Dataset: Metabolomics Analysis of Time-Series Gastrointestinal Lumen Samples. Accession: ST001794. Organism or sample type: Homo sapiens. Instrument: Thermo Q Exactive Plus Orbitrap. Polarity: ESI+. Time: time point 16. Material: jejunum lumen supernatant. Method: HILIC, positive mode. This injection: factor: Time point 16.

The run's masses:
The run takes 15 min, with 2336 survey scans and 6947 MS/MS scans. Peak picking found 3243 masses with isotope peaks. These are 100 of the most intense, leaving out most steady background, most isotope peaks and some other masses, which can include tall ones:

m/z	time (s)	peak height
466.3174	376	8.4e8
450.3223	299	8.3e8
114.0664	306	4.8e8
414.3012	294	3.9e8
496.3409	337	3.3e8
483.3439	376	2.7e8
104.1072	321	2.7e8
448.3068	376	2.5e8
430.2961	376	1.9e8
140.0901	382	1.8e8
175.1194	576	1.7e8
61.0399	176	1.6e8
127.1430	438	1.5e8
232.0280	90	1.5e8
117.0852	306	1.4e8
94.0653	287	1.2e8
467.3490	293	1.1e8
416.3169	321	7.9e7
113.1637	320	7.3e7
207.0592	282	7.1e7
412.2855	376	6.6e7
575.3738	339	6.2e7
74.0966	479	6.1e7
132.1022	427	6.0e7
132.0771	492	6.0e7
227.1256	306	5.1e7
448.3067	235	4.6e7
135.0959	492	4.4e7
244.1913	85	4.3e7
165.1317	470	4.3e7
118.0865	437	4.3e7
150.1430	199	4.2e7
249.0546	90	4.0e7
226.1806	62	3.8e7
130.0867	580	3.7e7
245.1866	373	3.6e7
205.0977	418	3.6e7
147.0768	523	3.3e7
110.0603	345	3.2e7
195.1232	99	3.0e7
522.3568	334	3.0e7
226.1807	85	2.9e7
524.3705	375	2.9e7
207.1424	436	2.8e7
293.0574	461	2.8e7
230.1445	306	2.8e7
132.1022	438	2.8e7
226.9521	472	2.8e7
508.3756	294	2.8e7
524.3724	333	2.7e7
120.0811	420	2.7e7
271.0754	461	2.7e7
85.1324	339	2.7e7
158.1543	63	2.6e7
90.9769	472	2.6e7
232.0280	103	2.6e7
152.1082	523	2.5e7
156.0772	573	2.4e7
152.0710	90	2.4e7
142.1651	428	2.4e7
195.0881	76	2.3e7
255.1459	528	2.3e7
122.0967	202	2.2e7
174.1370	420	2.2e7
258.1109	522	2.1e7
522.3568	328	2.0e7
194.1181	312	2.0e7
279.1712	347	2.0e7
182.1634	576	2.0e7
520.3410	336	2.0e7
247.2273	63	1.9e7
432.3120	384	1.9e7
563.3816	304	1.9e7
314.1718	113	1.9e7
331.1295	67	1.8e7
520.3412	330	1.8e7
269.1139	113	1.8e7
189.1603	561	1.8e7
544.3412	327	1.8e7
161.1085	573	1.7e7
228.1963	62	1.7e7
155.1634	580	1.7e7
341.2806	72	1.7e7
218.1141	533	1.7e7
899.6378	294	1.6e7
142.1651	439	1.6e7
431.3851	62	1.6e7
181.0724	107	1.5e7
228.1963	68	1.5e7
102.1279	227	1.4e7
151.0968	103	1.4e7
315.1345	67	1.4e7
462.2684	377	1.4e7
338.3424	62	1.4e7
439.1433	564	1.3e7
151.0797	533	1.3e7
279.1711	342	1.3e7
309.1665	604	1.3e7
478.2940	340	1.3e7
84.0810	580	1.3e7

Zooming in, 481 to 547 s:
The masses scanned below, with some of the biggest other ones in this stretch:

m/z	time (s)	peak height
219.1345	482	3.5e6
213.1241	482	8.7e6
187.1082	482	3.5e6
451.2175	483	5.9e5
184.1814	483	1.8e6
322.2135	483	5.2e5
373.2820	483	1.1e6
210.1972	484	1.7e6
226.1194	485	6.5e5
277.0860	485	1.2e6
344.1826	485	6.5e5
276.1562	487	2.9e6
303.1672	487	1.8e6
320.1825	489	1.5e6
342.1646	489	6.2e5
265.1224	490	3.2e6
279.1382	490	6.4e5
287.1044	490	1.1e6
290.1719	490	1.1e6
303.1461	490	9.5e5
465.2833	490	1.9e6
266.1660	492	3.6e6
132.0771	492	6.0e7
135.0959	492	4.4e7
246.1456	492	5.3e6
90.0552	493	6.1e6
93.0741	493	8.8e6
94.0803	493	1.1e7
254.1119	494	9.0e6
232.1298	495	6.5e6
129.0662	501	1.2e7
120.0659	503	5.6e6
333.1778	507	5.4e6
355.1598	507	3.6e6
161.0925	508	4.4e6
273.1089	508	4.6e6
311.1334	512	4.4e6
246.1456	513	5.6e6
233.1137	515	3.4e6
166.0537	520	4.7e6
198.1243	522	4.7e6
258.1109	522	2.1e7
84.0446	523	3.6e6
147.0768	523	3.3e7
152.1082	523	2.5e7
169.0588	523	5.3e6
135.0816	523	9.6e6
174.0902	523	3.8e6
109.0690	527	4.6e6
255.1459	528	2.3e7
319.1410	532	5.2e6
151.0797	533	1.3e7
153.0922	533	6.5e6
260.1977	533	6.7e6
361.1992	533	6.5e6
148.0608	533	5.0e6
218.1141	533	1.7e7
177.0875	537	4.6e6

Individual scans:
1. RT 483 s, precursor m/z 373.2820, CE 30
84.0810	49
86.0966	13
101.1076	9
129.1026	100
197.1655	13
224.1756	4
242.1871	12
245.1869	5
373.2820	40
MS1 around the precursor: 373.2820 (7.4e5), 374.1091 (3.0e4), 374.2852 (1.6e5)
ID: [M+H]+ of C18H36N4O4; a weak lead is Leu-Lys-Leu, CC(C)CC(N)C(=O)NC(CCCCN)C(=O)NC(CC(C)C)C(=O)O or something close to it. Likely class: Polypeptides.
Assigned peaks:
  m/z 84.0810 C5H10N+
  m/z 86.0966 C5H12N+
  m/z 101.1076 C5H13N2+
  m/z 129.1026 C6H13N2O+
  m/z 197.1655 C11H21N2O+
  m/z 224.1756 C12H22N3O+
  m/z 242.1871 C12H24N3O2+
  m/z 245.1869 C12H25N2O3+
  m/z 373.2820 C18H37N4O4+ precursor

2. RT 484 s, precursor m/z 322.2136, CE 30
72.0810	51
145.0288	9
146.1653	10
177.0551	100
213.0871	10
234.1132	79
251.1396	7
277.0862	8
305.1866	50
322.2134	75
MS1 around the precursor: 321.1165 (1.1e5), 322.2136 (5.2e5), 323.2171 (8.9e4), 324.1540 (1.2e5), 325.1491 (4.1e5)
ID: Ion C17H28N3O3+, likely [M+H]+ of C17H27N3O3; structure open.
Ranked candidates for C17H27N3O3 [M+H]+:
  0.18 COc1cc(C=CC(=O)NCCCNCCCCN)ccc1O (in silico)
  0.16 COc1cc(C=CC(=O)NCCCCNCCCN)ccc1O
  0.66 something else
Assigned peaks:
  m/z 72.0810 C4H10N+
  m/z 145.0288 C9H5O2+
  m/z 146.1653 C7H20N3+
  m/z 177.0551 C10H9O3+
  m/z 234.1132 C13H16NO3+ loss of C4H12N2
  m/z 251.1396 C13H19N2O3+ loss of C4H9N
  m/z 305.1866 C17H25N2O3+ loss of NH3
  m/z 322.2134 C17H28N3O3+ precursor

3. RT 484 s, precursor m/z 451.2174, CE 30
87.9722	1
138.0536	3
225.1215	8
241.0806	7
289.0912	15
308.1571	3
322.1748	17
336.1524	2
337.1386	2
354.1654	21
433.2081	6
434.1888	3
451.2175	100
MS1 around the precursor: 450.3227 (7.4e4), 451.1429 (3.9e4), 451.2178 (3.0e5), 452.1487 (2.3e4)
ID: Ion C19H32N4NaO7+, likely [M+Na]+ of C19H32N4O7; structure open.
Ranked candidates for C19H32N4O7 [M+Na]+:
  0.08 CC(C)CC(NC(=O)C(C)NC(=O)CCC(N)C(=O)O)C(=O)N1CCCC1C(=O)O (in silico)
  0.06 CCC(C)C(NC(=O)C(C)NC(=O)CCC(N)C(=O)O)C(=O)N1CCCC1C(=O)O (in silico)
  0.86 something else
Assigned peaks:
  m/z 138.0536 C5H9NNaO2+
  m/z 225.1215 C9H18N2NaO3+
  m/z 241.0806 C8H14N2NaO5+
  m/z 289.0912 C11H14N4NaO4+
  m/z 322.1748 C14H25N3NaO4+
  m/z 337.1386 C14H22N2NaO6+
  m/z 354.1654 C14H25N3NaO6+ loss of C5H7NO
  m/z 433.2081 C19H30N4NaO6+ loss of H2O
  m/z 451.2175 C19H32N4NaO7+ precursor

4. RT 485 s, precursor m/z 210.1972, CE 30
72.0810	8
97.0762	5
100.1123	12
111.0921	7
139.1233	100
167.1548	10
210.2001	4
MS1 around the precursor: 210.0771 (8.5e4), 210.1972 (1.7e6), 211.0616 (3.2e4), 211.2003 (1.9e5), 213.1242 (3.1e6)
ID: Composition C12H24N3+; not identified further.
Assigned peaks:
  m/z 72.0810 C4H10N+
  m/z 97.0762 C5H9N2+
  m/z 100.1123 C6H14N+
  m/z 111.0921 C6H11N2+ loss of C6H13N
  m/z 139.1233 C8H15N2+ loss of C4H9N
  m/z 167.1548 C10H19N2+ loss of C2H5N

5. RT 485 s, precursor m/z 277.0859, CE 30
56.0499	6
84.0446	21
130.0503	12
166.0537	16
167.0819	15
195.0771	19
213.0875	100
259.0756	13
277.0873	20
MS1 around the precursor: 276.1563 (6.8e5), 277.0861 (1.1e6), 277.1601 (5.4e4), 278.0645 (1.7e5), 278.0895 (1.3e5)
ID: Composition C10H17N2O5S+; not identified further. Likely class: Carboxylic acids and derivatives.
Assigned peaks:
  m/z 56.0499 C3H6N+
  m/z 84.0446 C4H6NO+
  m/z 130.0503 C5H8NO3+
  m/z 166.0537 C5H12NO3S+
  m/z 167.0819 C8H11N2O2+
  m/z 195.0771 C9H11N2O3+
  m/z 213.0875 C9H13N2O4+ loss of CH4OS
  m/z 259.0756 C10H15N2O4S+ loss of H2O
  m/z 277.0873 C10H17N2O5S+ precursor

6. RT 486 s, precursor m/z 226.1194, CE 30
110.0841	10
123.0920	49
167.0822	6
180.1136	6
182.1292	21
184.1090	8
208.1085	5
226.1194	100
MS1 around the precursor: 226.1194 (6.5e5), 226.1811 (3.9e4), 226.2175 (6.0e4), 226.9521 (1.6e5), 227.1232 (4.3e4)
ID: Ion C10H16N3O3+, likely [M+H]+ of C10H15N3O3; structure open. Likely class: Carboxylic acids and derivatives.
Ranked candidates for C10H15N3O3 [M+H]+:
  0.14 CC(=O)NC(Cc1cnc(C)n1C)C(=O)O (in silico)
  0.03 CC(=O)NC(Cc1c(C)ncn1C)C(=O)O (in silico)
  0.83 something else
Assigned peaks:
  m/z 123.0920 C7H11N2+
  m/z 167.0822 C8H11N2O2+ loss of C2H5NO
  m/z 180.1136 C9H14N3O+ loss of CH2O2
  m/z 182.1292 C9H16N3O+ loss of CO2
  m/z 184.1090 C8H14N3O2+ loss of C2H2O
  m/z 208.1085 C10H14N3O2+ loss of H2O
  m/z 226.1194 C10H16N3O3+ precursor

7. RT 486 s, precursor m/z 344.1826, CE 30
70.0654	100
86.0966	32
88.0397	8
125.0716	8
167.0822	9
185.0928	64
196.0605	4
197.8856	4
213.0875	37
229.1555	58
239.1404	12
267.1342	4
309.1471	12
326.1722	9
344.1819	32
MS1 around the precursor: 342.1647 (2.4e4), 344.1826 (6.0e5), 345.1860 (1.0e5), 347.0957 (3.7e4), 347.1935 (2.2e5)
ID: [M+H]+ of C15H25N3O6; a weak lead is Asp-Pro-Ile, CCC(C)C(NC(=O)C1CCCN1C(=O)C(N)CC(=O)O)C(=O)O or something close to it. Likely class: Carboxylic acids and derivatives.
Ranked candidates for C15H25N3O6 [M+H]+:
  0.24 Asp-Pro-Ile, CCC(C)C(NC(=O)C1CCCN1C(=O)C(N)CC(=O)O)C(=O)O
  0.16 Asp-Pro-Leu, CC(C)CC(NC(=O)C1CCCN1C(=O)C(N)CC(=O)O)C(=O)O
  0.60 something else
Assigned peaks:
  m/z 70.0654 C4H8N+
  m/z 86.0966 C5H12N+
  m/z 88.0397 C3H6NO2+
  m/z 125.0716 C6H9N2O+
  m/z 167.0822 C8H11N2O2+
  m/z 185.0928 C8H13N2O3+
  m/z 196.0605 C9H10NO4+
  m/z 213.0875 C9H13N2O4+
  m/z 229.1555 C11H21N2O3+
  m/z 239.1404 C12H19N2O3+
  m/z 267.1342 C13H19N2O4+ loss of C2H7NO2
  m/z 326.1722 C15H24N3O5+ loss of H2O
  m/z 344.1819 C15H26N3O6+ precursor

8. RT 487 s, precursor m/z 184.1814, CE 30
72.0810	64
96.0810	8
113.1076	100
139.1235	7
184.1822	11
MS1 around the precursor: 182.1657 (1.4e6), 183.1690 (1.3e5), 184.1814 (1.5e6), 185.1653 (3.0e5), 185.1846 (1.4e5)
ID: Composition C10H22N3+; not identified further.
Assigned peaks:
  m/z 72.0810 C4H10N+
  m/z 96.0810 C6H10N+ loss of C4H12N2
  m/z 113.1076 C6H13N2+ loss of C4H9N
  m/z 139.1235 C8H15N2+ loss of C2H7N
  m/z 184.1822 C10H22N3+ precursor

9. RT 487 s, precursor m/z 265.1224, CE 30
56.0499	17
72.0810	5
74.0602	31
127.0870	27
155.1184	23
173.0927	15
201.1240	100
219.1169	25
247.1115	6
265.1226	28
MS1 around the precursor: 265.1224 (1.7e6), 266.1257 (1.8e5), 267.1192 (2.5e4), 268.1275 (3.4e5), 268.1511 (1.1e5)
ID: Ion C10H21N2O4S+, likely [M+H]+ of C10H20N2O4S; structure open. Likely class: Carboxylic acids and derivatives.
Ranked candidates for C10H20N2O4S [M+H]+:
  0.19 CC(C)C(NC(=O)C(N)CCS(C)=O)C(=O)O (in silico)
  0.81 something else
Assigned peaks:
  m/z 56.0499 C3H6N+
  m/z 72.0810 C4H10N+
  m/z 74.0602 C3H8NO+
  m/z 127.0870 C6H11N2O+
  m/z 155.1184 C8H15N2O+
  m/z 173.0927 C7H13N2O3+ loss of C3H8OS
  m/z 201.1240 C9H17N2O3+ loss of CH4OS
  m/z 219.1169 C9H19N2O2S+ loss of CH2O2
  m/z 247.1115 C10H19N2O3S+ loss of H2O
  m/z 265.1226 C10H21N2O4S+ precursor

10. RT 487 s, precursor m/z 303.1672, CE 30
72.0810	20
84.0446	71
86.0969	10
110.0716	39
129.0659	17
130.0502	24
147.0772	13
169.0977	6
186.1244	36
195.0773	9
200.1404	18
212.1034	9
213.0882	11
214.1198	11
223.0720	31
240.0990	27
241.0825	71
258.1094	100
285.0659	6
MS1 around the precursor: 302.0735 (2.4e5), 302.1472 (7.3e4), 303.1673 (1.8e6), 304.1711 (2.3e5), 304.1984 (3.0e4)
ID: Ion formula probably C12H23N4O5+.
Assigned peaks:
  m/z 72.0810 C4H10N+
  m/z 84.0446 C4H6NO+
  m/z 86.0969 C5H12N+
  m/z 110.0716 C5H8N3+
  m/z 129.0659 C5H9N2O2+
  m/z 130.0502 C5H8NO3+
  m/z 147.0772 C5H11N2O3+
  m/z 169.0977 C8H13N2O2+
  m/z 186.1244 C8H16N3O2+
  m/z 195.0773 C9H11N2O3+
  m/z 200.1404 C9H18N3O2+
  m/z 212.1034 C9H14N3O3+ loss of C3H9NO2
  m/z 213.0882 C9H13N2O4+ loss of C3H10N2O
  m/z 214.1198 C9H16N3O3+ loss of C3H7NO2
  m/z 240.0990 C10H14N3O4+
  m/z 258.1094 C10H16N3O5+ loss of C2H7N

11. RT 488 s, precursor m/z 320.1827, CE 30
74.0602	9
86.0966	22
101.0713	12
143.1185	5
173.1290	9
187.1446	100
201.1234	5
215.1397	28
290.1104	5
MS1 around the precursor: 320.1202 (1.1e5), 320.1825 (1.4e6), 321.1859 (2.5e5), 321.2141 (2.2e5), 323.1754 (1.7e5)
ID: Ion C13H26N3O6+, likely [M+H]+ of C13H25N3O6; structure open. Likely class: Polypeptides.
Ranked candidates for C13H25N3O6 [M+H]+:
  0.06 Thr-Leu-Ser, CC(C)CC(NC(=O)C(N)C(C)O)C(=O)NC(CO)C(=O)O
  0.04 Ser-Leu-Thr, CC(C)CC(NC(=O)C(N)CO)C(=O)NC(C(=O)O)C(C)O
  0.90 something else
Assigned peaks:
  m/z 74.0602 C3H8NO+
  m/z 86.0966 C5H12N+
  m/z 101.0713 C4H9N2O+
  m/z 143.1185 C7H15N2O+
  m/z 173.1290 C8H17N2O2+
  m/z 187.1446 C9H19N2O2+
  m/z 201.1234 C9H17N2O3+
  m/z 215.1397 C10H19N2O3+

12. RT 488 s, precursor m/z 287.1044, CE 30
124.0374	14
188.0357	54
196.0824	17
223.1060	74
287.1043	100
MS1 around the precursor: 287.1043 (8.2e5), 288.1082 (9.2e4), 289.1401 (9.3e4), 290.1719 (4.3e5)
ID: Elutes with scan 9, and together they fit one molecule, C10H20N2O4S, as [M+H]+ there and [M+Na]+ here. So this ion is probably C10H20N2NaO4S+.
Ranked candidates for C10H20N2O4S [M+Na]+:
  0.28 CC(C)C(N)C(=O)NC(CC[S+](C)[O-])C(=O)O
  0.07 CC(C)C(NC(=O)C(N)CCS(C)=O)C(=O)O (in silico)
  0.65 something else
Assigned peaks:
  m/z 124.0374 C4H7NNaO2+
  m/z 188.0357 C5H11NNaO3S+ loss of C5H9NO
  m/z 223.1060 C9H16N2NaO3+ loss of CH4OS
  m/z 287.1043 C10H20N2NaO4S+ precursor

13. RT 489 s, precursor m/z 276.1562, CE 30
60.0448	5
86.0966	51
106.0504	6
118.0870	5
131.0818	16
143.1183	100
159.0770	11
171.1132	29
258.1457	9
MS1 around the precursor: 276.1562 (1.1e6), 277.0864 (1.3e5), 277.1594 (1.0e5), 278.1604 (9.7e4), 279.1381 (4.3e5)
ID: Ion C11H22N3O5+, likely [M+H]+ of C11H21N3O5; structure open. Likely class: Polypeptides.
Ranked candidates for C11H21N3O5 [M+H]+:
  0.15 Gly-Leu-Ser, CC(C)CC(NC(=O)CN)C(=O)NC(CO)C(=O)O
  0.85 something else
Assigned peaks:
  m/z 60.0448 C2H6NO+
  m/z 86.0966 C5H12N+
  m/z 106.0504 C3H8NO3+
  m/z 118.0870 C5H12NO2+
  m/z 131.0818 C5H11N2O2+
  m/z 143.1183 C7H15N2O+
  m/z 159.0770 C6H11N2O3+
  m/z 171.1132 C8H15N2O2+
  m/z 258.1457 C11H20N3O4+ loss of H2O

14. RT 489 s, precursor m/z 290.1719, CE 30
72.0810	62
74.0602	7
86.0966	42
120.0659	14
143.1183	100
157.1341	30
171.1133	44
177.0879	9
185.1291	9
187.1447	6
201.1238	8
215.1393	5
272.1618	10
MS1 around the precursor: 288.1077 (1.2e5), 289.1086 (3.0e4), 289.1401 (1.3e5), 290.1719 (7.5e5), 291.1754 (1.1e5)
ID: Ion C12H24N3O5+, likely [M+H]+ of C12H23N3O5; structure open.
Assigned peaks:
  m/z 72.0810 C4H10N+
  m/z 74.0602 C3H8NO+
  m/z 86.0966 C5H12N+
  m/z 120.0659 C4H10NO3+
  m/z 143.1183 C7H15N2O+
  m/z 157.1341 C8H17N2O+
  m/z 171.1133 C8H15N2O2+
  m/z 177.0879 C6H13N2O4+
  m/z 185.1291 C9H17N2O2+
  m/z 187.1447 C9H19N2O2+
  m/z 201.1238 C9H17N2O3+ loss of C3H7NO2
  m/z 215.1393 C10H19N2O3+ loss of C2H5NO2
  m/z 272.1618 C12H22N3O4+ loss of H2O

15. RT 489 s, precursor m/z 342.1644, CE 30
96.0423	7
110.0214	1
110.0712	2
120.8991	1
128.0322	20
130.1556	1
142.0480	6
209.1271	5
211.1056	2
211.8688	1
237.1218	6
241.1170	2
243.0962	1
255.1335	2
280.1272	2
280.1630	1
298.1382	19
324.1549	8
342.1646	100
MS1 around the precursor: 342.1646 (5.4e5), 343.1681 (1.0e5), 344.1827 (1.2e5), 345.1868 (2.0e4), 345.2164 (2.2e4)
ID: Elutes with scan 11, and together they fit one molecule, C13H25N3O6, as [M+H]+ there and [M+Na]+ here. That would make the ion C13H25N3NaO6+.
Ranked candidates for C13H25N3O6 [M+Na]+:
  0.13 Thr-Leu-Ser, CC(C)CC(NC(=O)C(N)C(C)O)C(=O)NC(CO)C(=O)O
  0.11 Thr-Ile-Ser, CCC(C)C(NC(=O)C(N)C(C)O)C(=O)NC(CO)C(=O)O
  0.76 something else
Assigned peaks:
  m/z 96.0423 C3H7NNaO+
  m/z 110.0214 C3H5NNaO2+
  m/z 110.0712 C5H8N3+
  m/z 128.0322 C3H7NNaO3+
  m/z 142.0480 C4H9NNaO3+
  m/z 209.1271 C9H18N2NaO2+
  m/z 211.1056 C8H16N2NaO3+
  m/z 237.1218 C10H18N2NaO3+
  m/z 241.1170 C9H18N2NaO4+
  m/z 243.0962 C8H16N2NaO5+ loss of C5H9NO
  m/z 280.1272 C11H19N3NaO4+ loss of C2H6O2
  m/z 280.1630 C12H23N3NaO3+ loss of CH2O3
  m/z 298.1382 C11H21N3NaO5+ loss of C2H4O
  m/z 342.1646 C13H25N3NaO6+ precursor

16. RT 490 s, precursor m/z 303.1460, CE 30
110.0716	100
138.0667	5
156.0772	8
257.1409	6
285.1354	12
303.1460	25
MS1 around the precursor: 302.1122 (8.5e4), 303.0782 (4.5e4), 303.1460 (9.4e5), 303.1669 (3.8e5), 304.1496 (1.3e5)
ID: Ion C15H19N4O3+, likely [M+H]+ of C15H18N4O3; structure open. Likely class: Carboxylic acids and derivatives.
Ranked candidates for C15H18N4O3 [M+H]+:
  0.19 Histidinyl-Phenylalanine, NC(Cc1cnc[nH]1)C(=O)NC(Cc1ccccc1)C(=O)O
  0.04 Phe-his, NC(Cc1ccccc1)C(=O)NC(Cc1cnc[nH]1)C(=O)O
  0.77 something else
Assigned peaks:
  m/z 110.0716 C5H8N3+
  m/z 138.0667 C6H8N3O+
  m/z 156.0772 C6H10N3O2+
  m/z 257.1409 C14H17N4O+ loss of CH2O2
  m/z 285.1354 C15H17N4O2+ loss of H2O
  m/z 303.1460 C15H19N4O3+ precursor

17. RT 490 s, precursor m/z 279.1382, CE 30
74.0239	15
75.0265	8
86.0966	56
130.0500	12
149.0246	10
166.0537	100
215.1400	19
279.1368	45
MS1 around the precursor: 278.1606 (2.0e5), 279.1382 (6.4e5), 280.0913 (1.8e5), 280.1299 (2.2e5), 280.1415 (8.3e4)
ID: Ion C11H23N2O4S+, likely [M+H]+ of C11H22N2O4S; structure open. Likely class: Carboxylic acids and derivatives.
Ranked candidates for C11H22N2O4S [M+H]+:
  0.28 Ile-Met(O), CCC(C)C(N)C(=O)NC(CC[S+](C)[O-])C(=O)O
  0.18 CC(C)CC(N)C(=O)NC(CCS(C)=O)C(=O)O
  0.54 something else
Assigned peaks:
  m/z 74.0239 C2H4NO2+
  m/z 75.0265 C3H7S+
  m/z 86.0966 C5H12N+
  m/z 130.0500 C5H8NO3+
  m/z 149.0246 C8H5O3+
  m/z 166.0537 C5H12NO3S+
  m/z 215.1400 C10H19N2O3+ loss of CH4OS
  m/z 279.1368 C11H23N2O4S+ precursor

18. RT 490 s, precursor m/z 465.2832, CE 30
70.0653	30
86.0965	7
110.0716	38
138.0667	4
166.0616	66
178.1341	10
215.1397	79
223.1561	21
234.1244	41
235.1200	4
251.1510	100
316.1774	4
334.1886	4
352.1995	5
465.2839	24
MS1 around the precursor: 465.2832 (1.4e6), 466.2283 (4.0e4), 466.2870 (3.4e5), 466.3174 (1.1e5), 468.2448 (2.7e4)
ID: Ion C22H37N6O5+, likely [M+H]+ of C22H36N6O5; structure open. Likely class: Polypeptides.
Ranked candidates for C22H36N6O5 [M+H]+:
  0.12 CC(C)CC(N)C(=O)NC(Cc1cnc[nH]1)C(=O)N1CCCC1C(=O)NC(C(=O)O)C(C)C (in silico)
  0.05 CCC(C)C(N)C(=O)NC(Cc1cnc[nH]1)C(=O)N1CCCC1C(=O)NC(C(=O)O)C(C)C (in silico)
  0.83 something else
Assigned peaks:
  m/z 70.0653 C4H8N+
  m/z 86.0965 C5H12N+
  m/z 110.0716 C5H8N3+
  m/z 138.0667 C6H8N3O+
  m/z 166.0616 C7H8N3O2+
  m/z 178.1341 C10H16N3+
  m/z 215.1397 C10H19N2O3+
  m/z 223.1561 C11H19N4O+
  m/z 234.1244 C12H16N3O2+
  m/z 235.1200 C11H15N4O2+
  m/z 251.1510 C12H19N4O2+
  m/z 316.1774 C16H22N5O2+
  m/z 334.1886 C16H24N5O3+
  m/z 352.1995 C16H26N5O4+
  m/z 465.2839 C22H37N6O5+ precursor

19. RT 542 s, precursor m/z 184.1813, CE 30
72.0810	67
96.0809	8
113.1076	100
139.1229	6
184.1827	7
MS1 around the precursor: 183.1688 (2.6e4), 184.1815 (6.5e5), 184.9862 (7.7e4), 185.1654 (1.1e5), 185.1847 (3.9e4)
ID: Composition C10H22N3+; not identified further.
Assigned peaks:
  m/z 72.0810 C4H10N+
  m/z 96.0809 C6H10N+ loss of C4H12N2
  m/z 113.1076 C6H13N2+ loss of C4H9N
  m/z 139.1229 C8H15N2+ loss of C2H7N
  m/z 184.1827 C10H22N3+ precursor

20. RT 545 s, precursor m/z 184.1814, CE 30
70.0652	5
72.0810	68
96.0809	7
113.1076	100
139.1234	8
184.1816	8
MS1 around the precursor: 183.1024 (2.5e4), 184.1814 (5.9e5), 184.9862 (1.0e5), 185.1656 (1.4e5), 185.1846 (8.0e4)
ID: Composition C10H22N3+; not identified further.
Assigned peaks:
  m/z 70.0652 C4H8N+
  m/z 72.0810 C4H10N+
  m/z 96.0809 C6H10N+ loss of C4H12N2
  m/z 113.1076 C6H13N2+ loss of C4H9N
  m/z 139.1234 C8H15N2+ loss of C2H7N
  m/z 184.1816 C10H22N3+ precursor

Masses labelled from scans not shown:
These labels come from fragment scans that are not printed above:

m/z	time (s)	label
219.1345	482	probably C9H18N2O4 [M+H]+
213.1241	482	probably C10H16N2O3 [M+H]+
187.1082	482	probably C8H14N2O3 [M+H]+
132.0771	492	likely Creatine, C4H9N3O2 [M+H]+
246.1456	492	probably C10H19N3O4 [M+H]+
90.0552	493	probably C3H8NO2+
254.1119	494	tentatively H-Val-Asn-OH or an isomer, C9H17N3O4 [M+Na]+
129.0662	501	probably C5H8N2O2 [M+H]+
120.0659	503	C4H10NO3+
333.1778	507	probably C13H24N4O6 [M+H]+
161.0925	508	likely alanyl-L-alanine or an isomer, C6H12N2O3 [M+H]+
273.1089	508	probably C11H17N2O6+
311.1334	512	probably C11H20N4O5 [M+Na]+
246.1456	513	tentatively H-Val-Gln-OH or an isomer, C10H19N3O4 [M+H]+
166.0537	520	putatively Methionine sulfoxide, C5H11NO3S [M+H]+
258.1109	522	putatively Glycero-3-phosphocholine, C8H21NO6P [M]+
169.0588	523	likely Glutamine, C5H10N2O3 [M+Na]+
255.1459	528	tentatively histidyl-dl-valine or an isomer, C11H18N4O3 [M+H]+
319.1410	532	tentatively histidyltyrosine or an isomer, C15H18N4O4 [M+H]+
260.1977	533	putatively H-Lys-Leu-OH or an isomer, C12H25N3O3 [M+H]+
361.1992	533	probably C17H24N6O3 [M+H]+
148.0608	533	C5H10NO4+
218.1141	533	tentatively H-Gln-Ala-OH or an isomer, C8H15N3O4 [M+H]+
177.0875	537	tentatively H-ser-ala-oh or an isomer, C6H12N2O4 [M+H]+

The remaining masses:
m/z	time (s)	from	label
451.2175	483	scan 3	probably C19H32N4O7 [M+Na]+
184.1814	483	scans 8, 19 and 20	C10H22N3+
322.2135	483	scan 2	probably C17H27N3O3 [M+H]+
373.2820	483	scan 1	tentatively Leu-Lys-Leu or an isomer, C18H36N4O4 [M+H]+
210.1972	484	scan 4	C12H24N3+
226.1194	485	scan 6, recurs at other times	probably C10H15N3O3 [M+H]+ (perhaps background, or a peak's tail)
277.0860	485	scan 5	C10H17N2O5S+
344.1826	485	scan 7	tentatively Asp-Pro-Ile or an isomer, C15H25N3O6 [M+H]+
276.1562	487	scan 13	probably C11H21N3O5 [M+H]+
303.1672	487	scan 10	tentatively C12H23N4O5+
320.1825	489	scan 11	probably C13H25N3O6 [M+H]+
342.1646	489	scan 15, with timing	probably [M+Na]+ of the molecule that gives 320.1825 (C13H25N3O6)
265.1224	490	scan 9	probably C10H20N2O4S [M+H]+
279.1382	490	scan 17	probably C11H22N2O4S [M+H]+
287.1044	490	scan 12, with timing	probably [M+Na]+ of the molecule that gives 265.1224 (C10H20N2O4S)
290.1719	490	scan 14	probably C12H23N3O5 [M+H]+
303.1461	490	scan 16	probably C15H18N4O3 [M+H]+
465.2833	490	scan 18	probably C22H36N6O5 [M+H]+
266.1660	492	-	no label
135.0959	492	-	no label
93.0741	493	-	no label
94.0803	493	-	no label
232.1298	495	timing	probably [M+H]+ of the molecule that gives 254.1119 (tentatively H-Val-Asn-OH or an isomer)
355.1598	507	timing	probably [M+Na]+ of the molecule that gives 333.1778 (C13H24N4O6)
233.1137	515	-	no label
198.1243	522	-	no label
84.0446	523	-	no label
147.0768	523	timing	probably [M+H]+ of the molecule that gives 169.0588 (likely Glutamine)
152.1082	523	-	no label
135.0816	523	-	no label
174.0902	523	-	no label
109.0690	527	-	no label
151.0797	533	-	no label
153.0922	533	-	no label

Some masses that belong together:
- At 489 s, 2 masses probably come from one molecule, C13H25N3O6: 320.1825 [M+H]+ and 342.1646 [M+Na]+.
- At 490 s, 2 masses probably come from one molecule, C10H20N2O4S: 265.1224 [M+H]+ and 287.1044 [M+Na]+.
- At 494 s, 2 masses probably come from one molecule, tentatively H-Val-Asn-OH or an isomer (C9H17N3O4): 254.1119 [M+Na]+ and 232.1298 [M+H]+.
- At 507 s, 2 masses probably come from one molecule, C13H24N4O6: 333.1778 [M+H]+ and 355.1598 [M+Na]+.
- At 523 s, 2 masses probably come from one molecule, likely Glutamine (C5H10N2O3): 169.0588 [M+Na]+ and 147.0768 [M+H]+.